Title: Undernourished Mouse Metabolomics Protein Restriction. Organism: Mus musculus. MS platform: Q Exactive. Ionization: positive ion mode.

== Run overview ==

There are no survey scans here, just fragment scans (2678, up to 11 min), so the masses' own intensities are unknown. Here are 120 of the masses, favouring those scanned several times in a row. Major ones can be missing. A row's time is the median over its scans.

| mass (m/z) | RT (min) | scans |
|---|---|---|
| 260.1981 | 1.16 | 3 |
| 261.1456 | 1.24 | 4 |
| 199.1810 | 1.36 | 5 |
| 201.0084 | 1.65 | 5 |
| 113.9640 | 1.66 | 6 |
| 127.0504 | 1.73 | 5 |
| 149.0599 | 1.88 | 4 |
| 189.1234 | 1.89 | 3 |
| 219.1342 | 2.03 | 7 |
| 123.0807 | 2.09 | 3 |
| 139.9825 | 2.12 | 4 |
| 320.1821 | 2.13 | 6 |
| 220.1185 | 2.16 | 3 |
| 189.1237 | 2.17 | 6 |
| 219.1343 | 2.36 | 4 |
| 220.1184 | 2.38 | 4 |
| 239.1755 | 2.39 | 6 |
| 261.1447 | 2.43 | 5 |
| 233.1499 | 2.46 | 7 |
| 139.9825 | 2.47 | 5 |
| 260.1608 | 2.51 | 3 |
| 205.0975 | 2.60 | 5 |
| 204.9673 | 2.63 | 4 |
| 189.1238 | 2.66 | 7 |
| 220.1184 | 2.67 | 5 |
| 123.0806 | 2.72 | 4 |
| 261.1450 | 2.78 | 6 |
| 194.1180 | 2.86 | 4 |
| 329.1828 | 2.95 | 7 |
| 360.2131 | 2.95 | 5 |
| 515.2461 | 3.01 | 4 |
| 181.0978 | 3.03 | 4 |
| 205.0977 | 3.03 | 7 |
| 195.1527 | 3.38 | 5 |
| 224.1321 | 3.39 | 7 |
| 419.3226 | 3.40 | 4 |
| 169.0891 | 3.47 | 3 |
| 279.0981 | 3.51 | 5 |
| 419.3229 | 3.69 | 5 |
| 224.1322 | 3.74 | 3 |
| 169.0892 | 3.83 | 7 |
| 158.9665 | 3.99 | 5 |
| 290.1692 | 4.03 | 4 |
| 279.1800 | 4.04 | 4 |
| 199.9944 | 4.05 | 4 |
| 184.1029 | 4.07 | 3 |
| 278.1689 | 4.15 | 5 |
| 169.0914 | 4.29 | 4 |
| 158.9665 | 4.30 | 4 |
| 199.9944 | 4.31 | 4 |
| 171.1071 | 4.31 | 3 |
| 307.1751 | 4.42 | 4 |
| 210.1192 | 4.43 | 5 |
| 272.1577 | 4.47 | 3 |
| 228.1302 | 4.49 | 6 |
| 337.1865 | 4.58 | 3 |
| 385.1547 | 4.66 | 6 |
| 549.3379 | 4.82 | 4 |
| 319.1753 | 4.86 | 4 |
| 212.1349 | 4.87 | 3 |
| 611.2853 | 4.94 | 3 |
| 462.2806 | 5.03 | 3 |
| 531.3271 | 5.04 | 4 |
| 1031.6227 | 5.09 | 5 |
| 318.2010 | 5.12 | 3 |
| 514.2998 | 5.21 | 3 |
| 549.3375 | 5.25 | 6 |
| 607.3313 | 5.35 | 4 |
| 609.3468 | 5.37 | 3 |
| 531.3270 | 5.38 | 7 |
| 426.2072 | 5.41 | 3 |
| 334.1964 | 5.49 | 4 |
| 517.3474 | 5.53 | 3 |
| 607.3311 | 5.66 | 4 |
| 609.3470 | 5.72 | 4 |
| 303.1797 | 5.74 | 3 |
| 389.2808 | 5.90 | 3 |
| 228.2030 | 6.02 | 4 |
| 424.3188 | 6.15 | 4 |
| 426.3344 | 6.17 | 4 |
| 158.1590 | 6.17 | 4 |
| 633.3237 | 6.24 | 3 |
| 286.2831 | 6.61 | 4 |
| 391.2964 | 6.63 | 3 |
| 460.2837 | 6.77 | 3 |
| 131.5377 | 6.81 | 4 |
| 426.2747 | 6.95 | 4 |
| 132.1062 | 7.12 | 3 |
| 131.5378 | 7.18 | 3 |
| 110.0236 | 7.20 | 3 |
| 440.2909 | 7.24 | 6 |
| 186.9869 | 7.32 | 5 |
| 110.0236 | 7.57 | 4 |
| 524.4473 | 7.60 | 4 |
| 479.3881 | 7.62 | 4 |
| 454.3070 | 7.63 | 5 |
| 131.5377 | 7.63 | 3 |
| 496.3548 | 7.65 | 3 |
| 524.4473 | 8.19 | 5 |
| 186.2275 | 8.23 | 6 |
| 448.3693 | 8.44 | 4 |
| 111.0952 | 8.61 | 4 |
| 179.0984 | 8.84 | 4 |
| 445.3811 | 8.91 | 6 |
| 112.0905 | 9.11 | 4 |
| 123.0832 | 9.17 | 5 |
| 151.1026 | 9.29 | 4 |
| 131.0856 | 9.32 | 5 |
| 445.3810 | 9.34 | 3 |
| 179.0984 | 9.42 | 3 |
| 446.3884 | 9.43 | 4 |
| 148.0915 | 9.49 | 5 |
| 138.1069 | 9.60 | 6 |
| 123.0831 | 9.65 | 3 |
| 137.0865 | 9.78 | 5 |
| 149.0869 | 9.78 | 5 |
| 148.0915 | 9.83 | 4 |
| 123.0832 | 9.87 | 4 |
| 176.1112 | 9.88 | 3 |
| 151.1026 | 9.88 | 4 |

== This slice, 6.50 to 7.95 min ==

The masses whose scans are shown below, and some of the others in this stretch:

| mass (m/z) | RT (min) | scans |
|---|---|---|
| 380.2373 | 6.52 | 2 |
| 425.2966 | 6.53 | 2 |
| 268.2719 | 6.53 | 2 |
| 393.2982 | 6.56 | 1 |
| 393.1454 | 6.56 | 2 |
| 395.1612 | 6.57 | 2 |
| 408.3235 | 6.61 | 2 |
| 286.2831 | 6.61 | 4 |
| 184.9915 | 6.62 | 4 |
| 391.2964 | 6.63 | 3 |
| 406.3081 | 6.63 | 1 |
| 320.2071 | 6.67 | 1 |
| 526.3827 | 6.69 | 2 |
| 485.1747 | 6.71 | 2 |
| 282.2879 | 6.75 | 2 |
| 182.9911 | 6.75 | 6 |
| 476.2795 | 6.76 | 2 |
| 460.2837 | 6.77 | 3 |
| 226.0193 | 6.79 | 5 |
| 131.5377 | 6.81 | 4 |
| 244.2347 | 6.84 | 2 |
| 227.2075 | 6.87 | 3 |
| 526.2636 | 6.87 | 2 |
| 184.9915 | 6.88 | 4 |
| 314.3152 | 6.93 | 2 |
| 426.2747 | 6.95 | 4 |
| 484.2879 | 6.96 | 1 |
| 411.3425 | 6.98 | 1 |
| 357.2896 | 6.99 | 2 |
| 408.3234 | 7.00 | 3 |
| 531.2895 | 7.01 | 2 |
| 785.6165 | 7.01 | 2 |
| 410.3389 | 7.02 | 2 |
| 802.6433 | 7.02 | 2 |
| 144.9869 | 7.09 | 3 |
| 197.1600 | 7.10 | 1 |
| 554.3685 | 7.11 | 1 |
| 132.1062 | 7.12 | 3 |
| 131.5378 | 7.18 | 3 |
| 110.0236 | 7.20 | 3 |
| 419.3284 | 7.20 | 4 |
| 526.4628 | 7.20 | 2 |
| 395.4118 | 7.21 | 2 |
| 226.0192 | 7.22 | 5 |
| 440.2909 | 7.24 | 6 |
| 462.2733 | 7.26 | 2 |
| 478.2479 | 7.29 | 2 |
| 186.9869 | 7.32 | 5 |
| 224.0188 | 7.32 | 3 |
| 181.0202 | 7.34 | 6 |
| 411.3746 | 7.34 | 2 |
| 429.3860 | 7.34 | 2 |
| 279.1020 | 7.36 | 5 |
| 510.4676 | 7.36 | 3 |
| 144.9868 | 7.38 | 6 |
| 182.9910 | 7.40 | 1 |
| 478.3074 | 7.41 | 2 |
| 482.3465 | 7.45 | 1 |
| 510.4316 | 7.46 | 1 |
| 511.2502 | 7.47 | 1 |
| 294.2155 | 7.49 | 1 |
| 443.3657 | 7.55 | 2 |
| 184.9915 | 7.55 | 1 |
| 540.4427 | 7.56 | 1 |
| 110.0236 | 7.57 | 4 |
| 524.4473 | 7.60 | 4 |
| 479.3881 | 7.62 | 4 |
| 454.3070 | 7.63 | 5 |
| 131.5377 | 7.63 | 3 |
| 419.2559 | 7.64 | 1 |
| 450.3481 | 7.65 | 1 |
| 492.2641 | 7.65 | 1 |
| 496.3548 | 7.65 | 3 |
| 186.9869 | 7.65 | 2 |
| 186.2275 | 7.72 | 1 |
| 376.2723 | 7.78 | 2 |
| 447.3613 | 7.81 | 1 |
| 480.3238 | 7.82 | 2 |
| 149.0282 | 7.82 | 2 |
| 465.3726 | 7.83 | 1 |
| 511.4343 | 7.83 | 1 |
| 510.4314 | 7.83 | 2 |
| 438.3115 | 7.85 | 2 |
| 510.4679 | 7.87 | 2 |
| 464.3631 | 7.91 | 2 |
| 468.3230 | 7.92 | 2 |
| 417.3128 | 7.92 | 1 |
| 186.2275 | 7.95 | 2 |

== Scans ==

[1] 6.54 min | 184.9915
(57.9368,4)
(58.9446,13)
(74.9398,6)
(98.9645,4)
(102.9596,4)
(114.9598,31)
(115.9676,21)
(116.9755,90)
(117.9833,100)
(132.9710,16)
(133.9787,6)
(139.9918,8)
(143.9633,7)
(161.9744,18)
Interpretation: Reads as inorganic or metal-containing ion. (p = 0.80)

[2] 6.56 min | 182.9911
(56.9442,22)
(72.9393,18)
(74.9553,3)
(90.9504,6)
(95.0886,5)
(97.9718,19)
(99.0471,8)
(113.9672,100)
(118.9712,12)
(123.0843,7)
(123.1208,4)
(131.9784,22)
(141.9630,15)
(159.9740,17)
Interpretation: Reads as inorganic or metal-containing ion. (p = 0.80)

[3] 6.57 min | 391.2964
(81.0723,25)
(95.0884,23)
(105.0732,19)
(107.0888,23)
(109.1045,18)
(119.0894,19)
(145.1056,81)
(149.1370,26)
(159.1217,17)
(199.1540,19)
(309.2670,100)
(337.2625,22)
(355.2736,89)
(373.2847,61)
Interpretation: Composition C21H40N2NaO3+; not identified further. This ion alone may not settle the call. Much of the strong signal is not assigned to this ion.

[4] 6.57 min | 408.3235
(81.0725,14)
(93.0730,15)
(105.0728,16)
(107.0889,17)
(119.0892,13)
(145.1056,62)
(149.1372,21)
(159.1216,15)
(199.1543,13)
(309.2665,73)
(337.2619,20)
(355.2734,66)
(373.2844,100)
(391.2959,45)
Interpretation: Losses from the precursor: NH3 to 391.2959, H2O + NH3 to 373.2844. Ranked ion formulas (unconfirmed): C23H42N3O3+ 0.62. Top candidate: [M+H]+ of C23H41N3O3. Under C23H42N3O3+: fragments: 391.2959 C23H39N2O3+, 373.2844 C23H37N2O2+, 355.2734 C23H35N2O+. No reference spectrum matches.

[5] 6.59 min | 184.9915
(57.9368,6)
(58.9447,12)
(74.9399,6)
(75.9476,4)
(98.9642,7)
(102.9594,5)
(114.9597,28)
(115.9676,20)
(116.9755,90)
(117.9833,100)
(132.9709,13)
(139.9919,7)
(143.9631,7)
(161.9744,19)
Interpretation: Reads as inorganic or metal-containing ion. (p = 0.80)

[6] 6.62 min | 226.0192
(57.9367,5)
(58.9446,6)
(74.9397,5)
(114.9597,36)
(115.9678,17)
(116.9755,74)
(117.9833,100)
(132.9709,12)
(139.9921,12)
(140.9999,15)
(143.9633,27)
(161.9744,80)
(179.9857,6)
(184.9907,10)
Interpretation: Reads as inorganic or metal-containing ion. (p = 0.80)

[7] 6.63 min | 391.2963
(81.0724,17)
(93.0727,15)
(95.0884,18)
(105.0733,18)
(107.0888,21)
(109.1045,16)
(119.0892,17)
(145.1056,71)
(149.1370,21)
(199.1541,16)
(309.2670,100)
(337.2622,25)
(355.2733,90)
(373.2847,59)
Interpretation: Best ion formula, uncertain: C21H40N2NaO3+. This ion alone may not settle the call.

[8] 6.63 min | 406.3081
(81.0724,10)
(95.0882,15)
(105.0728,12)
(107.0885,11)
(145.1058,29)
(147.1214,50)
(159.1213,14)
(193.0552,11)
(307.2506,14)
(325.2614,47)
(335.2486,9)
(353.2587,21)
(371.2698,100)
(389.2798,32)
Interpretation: Losses from the precursor: NH3 to 389.2798, H2O + NH3 to 371.2698. Formula: undetermined. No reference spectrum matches.

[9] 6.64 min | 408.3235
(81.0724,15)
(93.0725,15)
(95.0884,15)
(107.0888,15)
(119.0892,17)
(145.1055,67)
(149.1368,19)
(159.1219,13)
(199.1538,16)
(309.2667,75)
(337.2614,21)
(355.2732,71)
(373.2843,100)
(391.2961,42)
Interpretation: Losses from the precursor: NH3 to 391.2961, H2O + NH3 to 373.2843. Ranked ion formulas (unconfirmed): C23H42N3O3+ 0.64. Top candidate: [M+H]+ of C23H41N3O3. Under C23H42N3O3+: assigned product ions: 391.2961 C23H39N2O3+, 373.2843 C23H37N2O2+, 355.2732 C23H35N2O+. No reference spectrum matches.

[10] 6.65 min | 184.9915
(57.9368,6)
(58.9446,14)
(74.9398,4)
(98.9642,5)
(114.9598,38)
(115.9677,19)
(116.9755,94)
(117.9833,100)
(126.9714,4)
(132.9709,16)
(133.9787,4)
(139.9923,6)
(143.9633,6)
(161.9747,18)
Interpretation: Reads as inorganic or metal-containing ion. (p = 0.80)

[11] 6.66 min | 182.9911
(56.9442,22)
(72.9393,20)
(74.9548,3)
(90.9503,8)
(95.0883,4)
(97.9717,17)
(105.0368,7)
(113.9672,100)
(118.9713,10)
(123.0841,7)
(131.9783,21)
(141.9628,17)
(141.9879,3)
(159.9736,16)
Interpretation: Reads as inorganic or metal-containing ion. (p = 0.80)

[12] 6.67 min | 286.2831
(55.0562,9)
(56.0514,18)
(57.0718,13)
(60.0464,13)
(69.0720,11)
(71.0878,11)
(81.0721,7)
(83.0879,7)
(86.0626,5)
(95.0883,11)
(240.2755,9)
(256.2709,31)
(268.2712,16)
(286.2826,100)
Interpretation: Best ion formula, uncertain: C18H37O2+. The selected precursor is its M+1 isotope peak.

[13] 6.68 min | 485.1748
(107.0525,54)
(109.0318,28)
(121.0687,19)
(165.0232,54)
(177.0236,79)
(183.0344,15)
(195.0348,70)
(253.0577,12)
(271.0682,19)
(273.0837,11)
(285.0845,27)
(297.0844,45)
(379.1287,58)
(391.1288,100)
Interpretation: Ranked ion formulas (unconfirmed): C25H29N2O6S+ 0.12. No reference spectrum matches.

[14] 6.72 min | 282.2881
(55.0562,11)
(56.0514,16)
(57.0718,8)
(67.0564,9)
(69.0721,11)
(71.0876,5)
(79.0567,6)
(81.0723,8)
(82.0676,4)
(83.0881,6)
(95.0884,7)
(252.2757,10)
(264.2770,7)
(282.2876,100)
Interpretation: Losses from the precursor: H2O to 264.2770, CH2O to 252.2757. Formula: undetermined. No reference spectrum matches.

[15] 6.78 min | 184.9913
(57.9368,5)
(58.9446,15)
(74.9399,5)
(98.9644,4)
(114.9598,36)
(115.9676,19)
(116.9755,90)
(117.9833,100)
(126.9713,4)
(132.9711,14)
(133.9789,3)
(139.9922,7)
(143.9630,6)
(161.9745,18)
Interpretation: Reads as inorganic or metal-containing ion. (p = 0.80)

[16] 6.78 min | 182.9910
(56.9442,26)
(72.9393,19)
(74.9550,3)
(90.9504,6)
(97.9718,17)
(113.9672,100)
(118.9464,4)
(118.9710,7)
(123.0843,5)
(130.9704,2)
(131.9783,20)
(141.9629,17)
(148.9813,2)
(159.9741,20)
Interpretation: Reads as inorganic or metal-containing ion. (p = 0.80)

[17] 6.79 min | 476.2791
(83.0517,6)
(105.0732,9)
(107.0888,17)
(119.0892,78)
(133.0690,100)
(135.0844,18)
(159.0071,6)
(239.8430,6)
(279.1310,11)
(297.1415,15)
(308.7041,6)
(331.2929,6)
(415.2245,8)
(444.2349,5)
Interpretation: Composition C23H43NO7P+; not identified further. This scan alone may not settle the call. Much of the strong signal is not assigned to this ion.

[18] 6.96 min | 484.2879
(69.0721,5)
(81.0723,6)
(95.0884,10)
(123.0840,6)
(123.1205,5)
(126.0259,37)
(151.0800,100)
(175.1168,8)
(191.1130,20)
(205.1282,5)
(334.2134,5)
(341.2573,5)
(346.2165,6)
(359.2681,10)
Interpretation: Ranked ion formulas (unconfirmed): C22H47NO6PS+ 0.16. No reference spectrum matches.

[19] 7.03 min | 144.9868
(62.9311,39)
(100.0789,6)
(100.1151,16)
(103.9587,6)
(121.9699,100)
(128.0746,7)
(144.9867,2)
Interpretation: Reads as inorganic or metal-containing ion. (p = 0.80)

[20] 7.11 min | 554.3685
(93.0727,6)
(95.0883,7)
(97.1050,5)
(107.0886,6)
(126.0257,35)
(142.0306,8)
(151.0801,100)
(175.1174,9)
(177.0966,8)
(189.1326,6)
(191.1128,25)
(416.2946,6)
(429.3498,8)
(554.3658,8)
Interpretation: Best ion formula, uncertain: C28H53NNaO8+. This ion alone may not settle the call.

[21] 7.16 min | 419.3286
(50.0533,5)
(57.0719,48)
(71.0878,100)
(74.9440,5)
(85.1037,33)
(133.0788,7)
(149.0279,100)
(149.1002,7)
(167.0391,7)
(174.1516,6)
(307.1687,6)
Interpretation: Composition C28H44NaO+; not identified further. This ion alone may not settle the call. Much of the strong signal is not assigned to this ion.

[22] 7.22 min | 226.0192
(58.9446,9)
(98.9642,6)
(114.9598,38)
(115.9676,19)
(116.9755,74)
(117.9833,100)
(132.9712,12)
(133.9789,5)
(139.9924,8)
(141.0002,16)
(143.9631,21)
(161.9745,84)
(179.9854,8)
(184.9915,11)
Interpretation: Reads as inorganic or metal-containing ion. (p = 0.80)

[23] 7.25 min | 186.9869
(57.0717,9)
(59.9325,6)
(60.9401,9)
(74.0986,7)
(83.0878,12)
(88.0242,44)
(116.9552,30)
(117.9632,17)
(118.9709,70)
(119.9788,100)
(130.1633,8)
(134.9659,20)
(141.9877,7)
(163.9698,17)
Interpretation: Reads as inorganic or metal-containing ion. (p = 0.80)

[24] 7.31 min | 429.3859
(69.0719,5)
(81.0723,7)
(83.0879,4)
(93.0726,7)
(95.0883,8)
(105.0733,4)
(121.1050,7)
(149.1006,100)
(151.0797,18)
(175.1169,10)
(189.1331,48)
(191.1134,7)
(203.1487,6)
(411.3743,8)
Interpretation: Ranked ion formulas (unconfirmed): C25H53N2OS+ 0.48. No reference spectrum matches.

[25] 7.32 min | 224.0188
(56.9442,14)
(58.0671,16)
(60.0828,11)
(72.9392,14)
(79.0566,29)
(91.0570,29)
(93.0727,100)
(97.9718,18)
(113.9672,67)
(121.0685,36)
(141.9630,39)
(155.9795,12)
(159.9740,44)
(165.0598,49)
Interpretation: Best ion formula, uncertain: C10H10NOS2+. This spectrum alone may not be enough to confirm it. Much of the strong signal is not assigned to this ion.

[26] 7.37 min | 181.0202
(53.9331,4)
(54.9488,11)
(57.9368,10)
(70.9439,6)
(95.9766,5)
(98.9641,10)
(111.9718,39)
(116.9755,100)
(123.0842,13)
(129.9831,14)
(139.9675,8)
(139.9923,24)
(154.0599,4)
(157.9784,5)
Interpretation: Reads as inorganic or metal-containing ion. (p = 0.80)

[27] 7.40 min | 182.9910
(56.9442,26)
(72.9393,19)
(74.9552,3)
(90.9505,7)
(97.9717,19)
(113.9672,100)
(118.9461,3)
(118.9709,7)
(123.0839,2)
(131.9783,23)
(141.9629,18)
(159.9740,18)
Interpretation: Reads as inorganic or metal-containing ion. (p = 0.80)

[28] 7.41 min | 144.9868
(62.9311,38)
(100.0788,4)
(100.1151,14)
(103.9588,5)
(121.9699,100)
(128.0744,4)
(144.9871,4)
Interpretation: Reads as inorganic or metal-containing ion. (p = 0.80)

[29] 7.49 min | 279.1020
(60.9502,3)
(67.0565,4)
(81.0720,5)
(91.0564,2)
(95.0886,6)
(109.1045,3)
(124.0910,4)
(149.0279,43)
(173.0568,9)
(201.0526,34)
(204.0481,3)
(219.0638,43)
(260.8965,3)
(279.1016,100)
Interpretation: Best ion formula, uncertain: C18H15O3+. This scan alone may not settle the call. Much of the strong signal is not assigned to this ion.

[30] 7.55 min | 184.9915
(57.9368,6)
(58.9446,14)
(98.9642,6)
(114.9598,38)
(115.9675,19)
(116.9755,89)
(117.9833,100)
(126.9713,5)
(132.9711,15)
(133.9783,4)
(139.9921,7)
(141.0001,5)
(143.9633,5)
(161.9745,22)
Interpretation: Reads as inorganic or metal-containing ion. (p = 0.80)

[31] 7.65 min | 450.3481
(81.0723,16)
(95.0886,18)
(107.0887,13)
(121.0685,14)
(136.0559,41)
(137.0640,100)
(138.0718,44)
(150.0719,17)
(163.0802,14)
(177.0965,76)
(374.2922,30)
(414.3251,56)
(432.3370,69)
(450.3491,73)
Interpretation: Losses from the precursor: H2O to 432.3370, 2 H2O to 414.3251. Formula: undetermined. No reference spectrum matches.

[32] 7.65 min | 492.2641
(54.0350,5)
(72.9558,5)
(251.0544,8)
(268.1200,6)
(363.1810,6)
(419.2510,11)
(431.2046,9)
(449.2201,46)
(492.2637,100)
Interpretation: Small ions: 54.0350 C3H4N+. Ranked ion formulas (unconfirmed): C26H38NO8+ 0.09. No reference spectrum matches.

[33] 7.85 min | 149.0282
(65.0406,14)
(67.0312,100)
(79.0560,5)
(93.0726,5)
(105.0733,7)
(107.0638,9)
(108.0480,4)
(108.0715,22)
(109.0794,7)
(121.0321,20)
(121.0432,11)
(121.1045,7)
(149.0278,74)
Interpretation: Losses from the precursor: CO to 121.0321. Formula: undetermined. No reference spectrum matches.

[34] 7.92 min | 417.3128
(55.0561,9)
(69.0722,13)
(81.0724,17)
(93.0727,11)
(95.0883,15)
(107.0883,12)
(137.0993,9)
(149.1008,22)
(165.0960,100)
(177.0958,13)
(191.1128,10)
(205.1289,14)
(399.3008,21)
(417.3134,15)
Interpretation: Best ion formula, uncertain: C25H41N2O3+. This ion alone may not settle the call. Much of the strong signal is not assigned to this ion.

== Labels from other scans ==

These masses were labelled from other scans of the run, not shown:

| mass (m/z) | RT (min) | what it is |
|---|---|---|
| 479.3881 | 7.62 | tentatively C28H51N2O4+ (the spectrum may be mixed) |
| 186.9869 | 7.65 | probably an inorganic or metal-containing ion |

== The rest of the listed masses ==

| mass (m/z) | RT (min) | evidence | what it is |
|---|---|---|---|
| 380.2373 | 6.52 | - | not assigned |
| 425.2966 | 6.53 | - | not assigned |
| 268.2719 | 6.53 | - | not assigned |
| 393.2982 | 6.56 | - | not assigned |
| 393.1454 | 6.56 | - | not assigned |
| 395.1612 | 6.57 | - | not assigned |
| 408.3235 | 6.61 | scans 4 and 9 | not assigned |
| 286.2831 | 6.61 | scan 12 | perhaps an isotope peak of C18H37O2+ |
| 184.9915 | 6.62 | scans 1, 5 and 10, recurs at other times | probably an inorganic or metal-containing ion (perhaps background, or a peak's tail) |
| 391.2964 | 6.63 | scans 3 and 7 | probably C21H40N2NaO3+ (the spectrum may be mixed) |
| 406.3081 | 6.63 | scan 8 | not assigned |
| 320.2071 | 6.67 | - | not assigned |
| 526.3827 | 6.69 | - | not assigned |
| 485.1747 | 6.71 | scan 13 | not assigned |
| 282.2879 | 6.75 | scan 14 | not assigned |
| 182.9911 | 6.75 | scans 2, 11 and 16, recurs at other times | probably an inorganic or metal-containing ion (perhaps background, or a peak's tail) |
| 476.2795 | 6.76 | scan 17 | probably C23H43NO7P+ (the spectrum may be mixed) |
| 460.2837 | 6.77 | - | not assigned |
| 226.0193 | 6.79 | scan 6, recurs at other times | probably an inorganic or metal-containing ion (perhaps background, or a peak's tail) |
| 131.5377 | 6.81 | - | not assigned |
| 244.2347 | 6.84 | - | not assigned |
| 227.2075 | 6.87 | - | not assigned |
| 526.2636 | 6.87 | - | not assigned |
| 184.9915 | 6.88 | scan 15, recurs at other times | probably an inorganic or metal-containing ion (perhaps background, or a peak's tail) |
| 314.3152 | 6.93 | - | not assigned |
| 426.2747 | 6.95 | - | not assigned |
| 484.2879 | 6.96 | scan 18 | not assigned |
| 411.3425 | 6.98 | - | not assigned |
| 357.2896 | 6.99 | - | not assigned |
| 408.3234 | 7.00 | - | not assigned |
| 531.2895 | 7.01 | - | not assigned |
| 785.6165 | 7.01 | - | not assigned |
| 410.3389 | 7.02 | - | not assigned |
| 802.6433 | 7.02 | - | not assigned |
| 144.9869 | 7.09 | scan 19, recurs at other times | probably an inorganic or metal-containing ion (perhaps background, or a peak's tail) |
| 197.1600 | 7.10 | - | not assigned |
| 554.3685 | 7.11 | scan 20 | tentatively C28H53NNaO8+ |
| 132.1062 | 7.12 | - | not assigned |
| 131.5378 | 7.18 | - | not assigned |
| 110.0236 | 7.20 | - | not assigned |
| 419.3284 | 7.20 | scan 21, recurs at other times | probably C28H44NaO+ (the spectrum may be mixed) (perhaps background, or a peak's tail) |
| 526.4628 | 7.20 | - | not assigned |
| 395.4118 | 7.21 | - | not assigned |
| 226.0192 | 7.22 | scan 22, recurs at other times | probably an inorganic or metal-containing ion (perhaps background, or a peak's tail) |
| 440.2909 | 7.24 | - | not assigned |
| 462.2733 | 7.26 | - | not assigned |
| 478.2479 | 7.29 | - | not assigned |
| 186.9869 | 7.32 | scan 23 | probably an inorganic or metal-containing ion |
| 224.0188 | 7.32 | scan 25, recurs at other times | tentatively C10H10NOS2+ (the spectrum may be mixed) (perhaps background, or a peak's tail) |
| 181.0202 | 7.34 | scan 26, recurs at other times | probably an inorganic or metal-containing ion (perhaps background, or a peak's tail) |
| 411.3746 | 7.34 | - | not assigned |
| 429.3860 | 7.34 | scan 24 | not assigned |
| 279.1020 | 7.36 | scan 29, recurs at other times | tentatively C18H15O3+ (the spectrum may be mixed) (perhaps background, or a peak's tail) |
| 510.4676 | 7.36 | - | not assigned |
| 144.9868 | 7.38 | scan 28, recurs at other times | probably an inorganic or metal-containing ion (perhaps background, or a peak's tail) |
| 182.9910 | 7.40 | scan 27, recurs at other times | probably an inorganic or metal-containing ion (perhaps background, or a peak's tail) |
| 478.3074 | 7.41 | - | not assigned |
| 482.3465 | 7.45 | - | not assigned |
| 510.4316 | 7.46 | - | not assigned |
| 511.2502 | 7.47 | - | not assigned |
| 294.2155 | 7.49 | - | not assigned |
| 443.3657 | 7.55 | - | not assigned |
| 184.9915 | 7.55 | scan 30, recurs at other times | probably an inorganic or metal-containing ion (perhaps background, or a peak's tail) |
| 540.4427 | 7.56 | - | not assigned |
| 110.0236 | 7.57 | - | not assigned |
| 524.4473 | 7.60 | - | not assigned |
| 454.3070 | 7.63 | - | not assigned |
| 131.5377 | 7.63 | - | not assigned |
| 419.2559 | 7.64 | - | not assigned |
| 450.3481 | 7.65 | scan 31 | not assigned |
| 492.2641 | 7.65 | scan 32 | not assigned |
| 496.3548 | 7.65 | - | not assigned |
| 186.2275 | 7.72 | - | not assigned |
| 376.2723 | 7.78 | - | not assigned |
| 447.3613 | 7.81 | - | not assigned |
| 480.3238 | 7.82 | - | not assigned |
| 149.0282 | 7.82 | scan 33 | not assigned |
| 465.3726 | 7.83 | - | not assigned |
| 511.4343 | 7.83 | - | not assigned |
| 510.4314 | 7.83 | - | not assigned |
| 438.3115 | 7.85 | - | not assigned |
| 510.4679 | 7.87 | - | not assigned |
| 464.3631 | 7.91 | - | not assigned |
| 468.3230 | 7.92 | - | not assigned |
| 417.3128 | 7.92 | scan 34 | tentatively C25H41N2O3+ (the spectrum may be mixed) |
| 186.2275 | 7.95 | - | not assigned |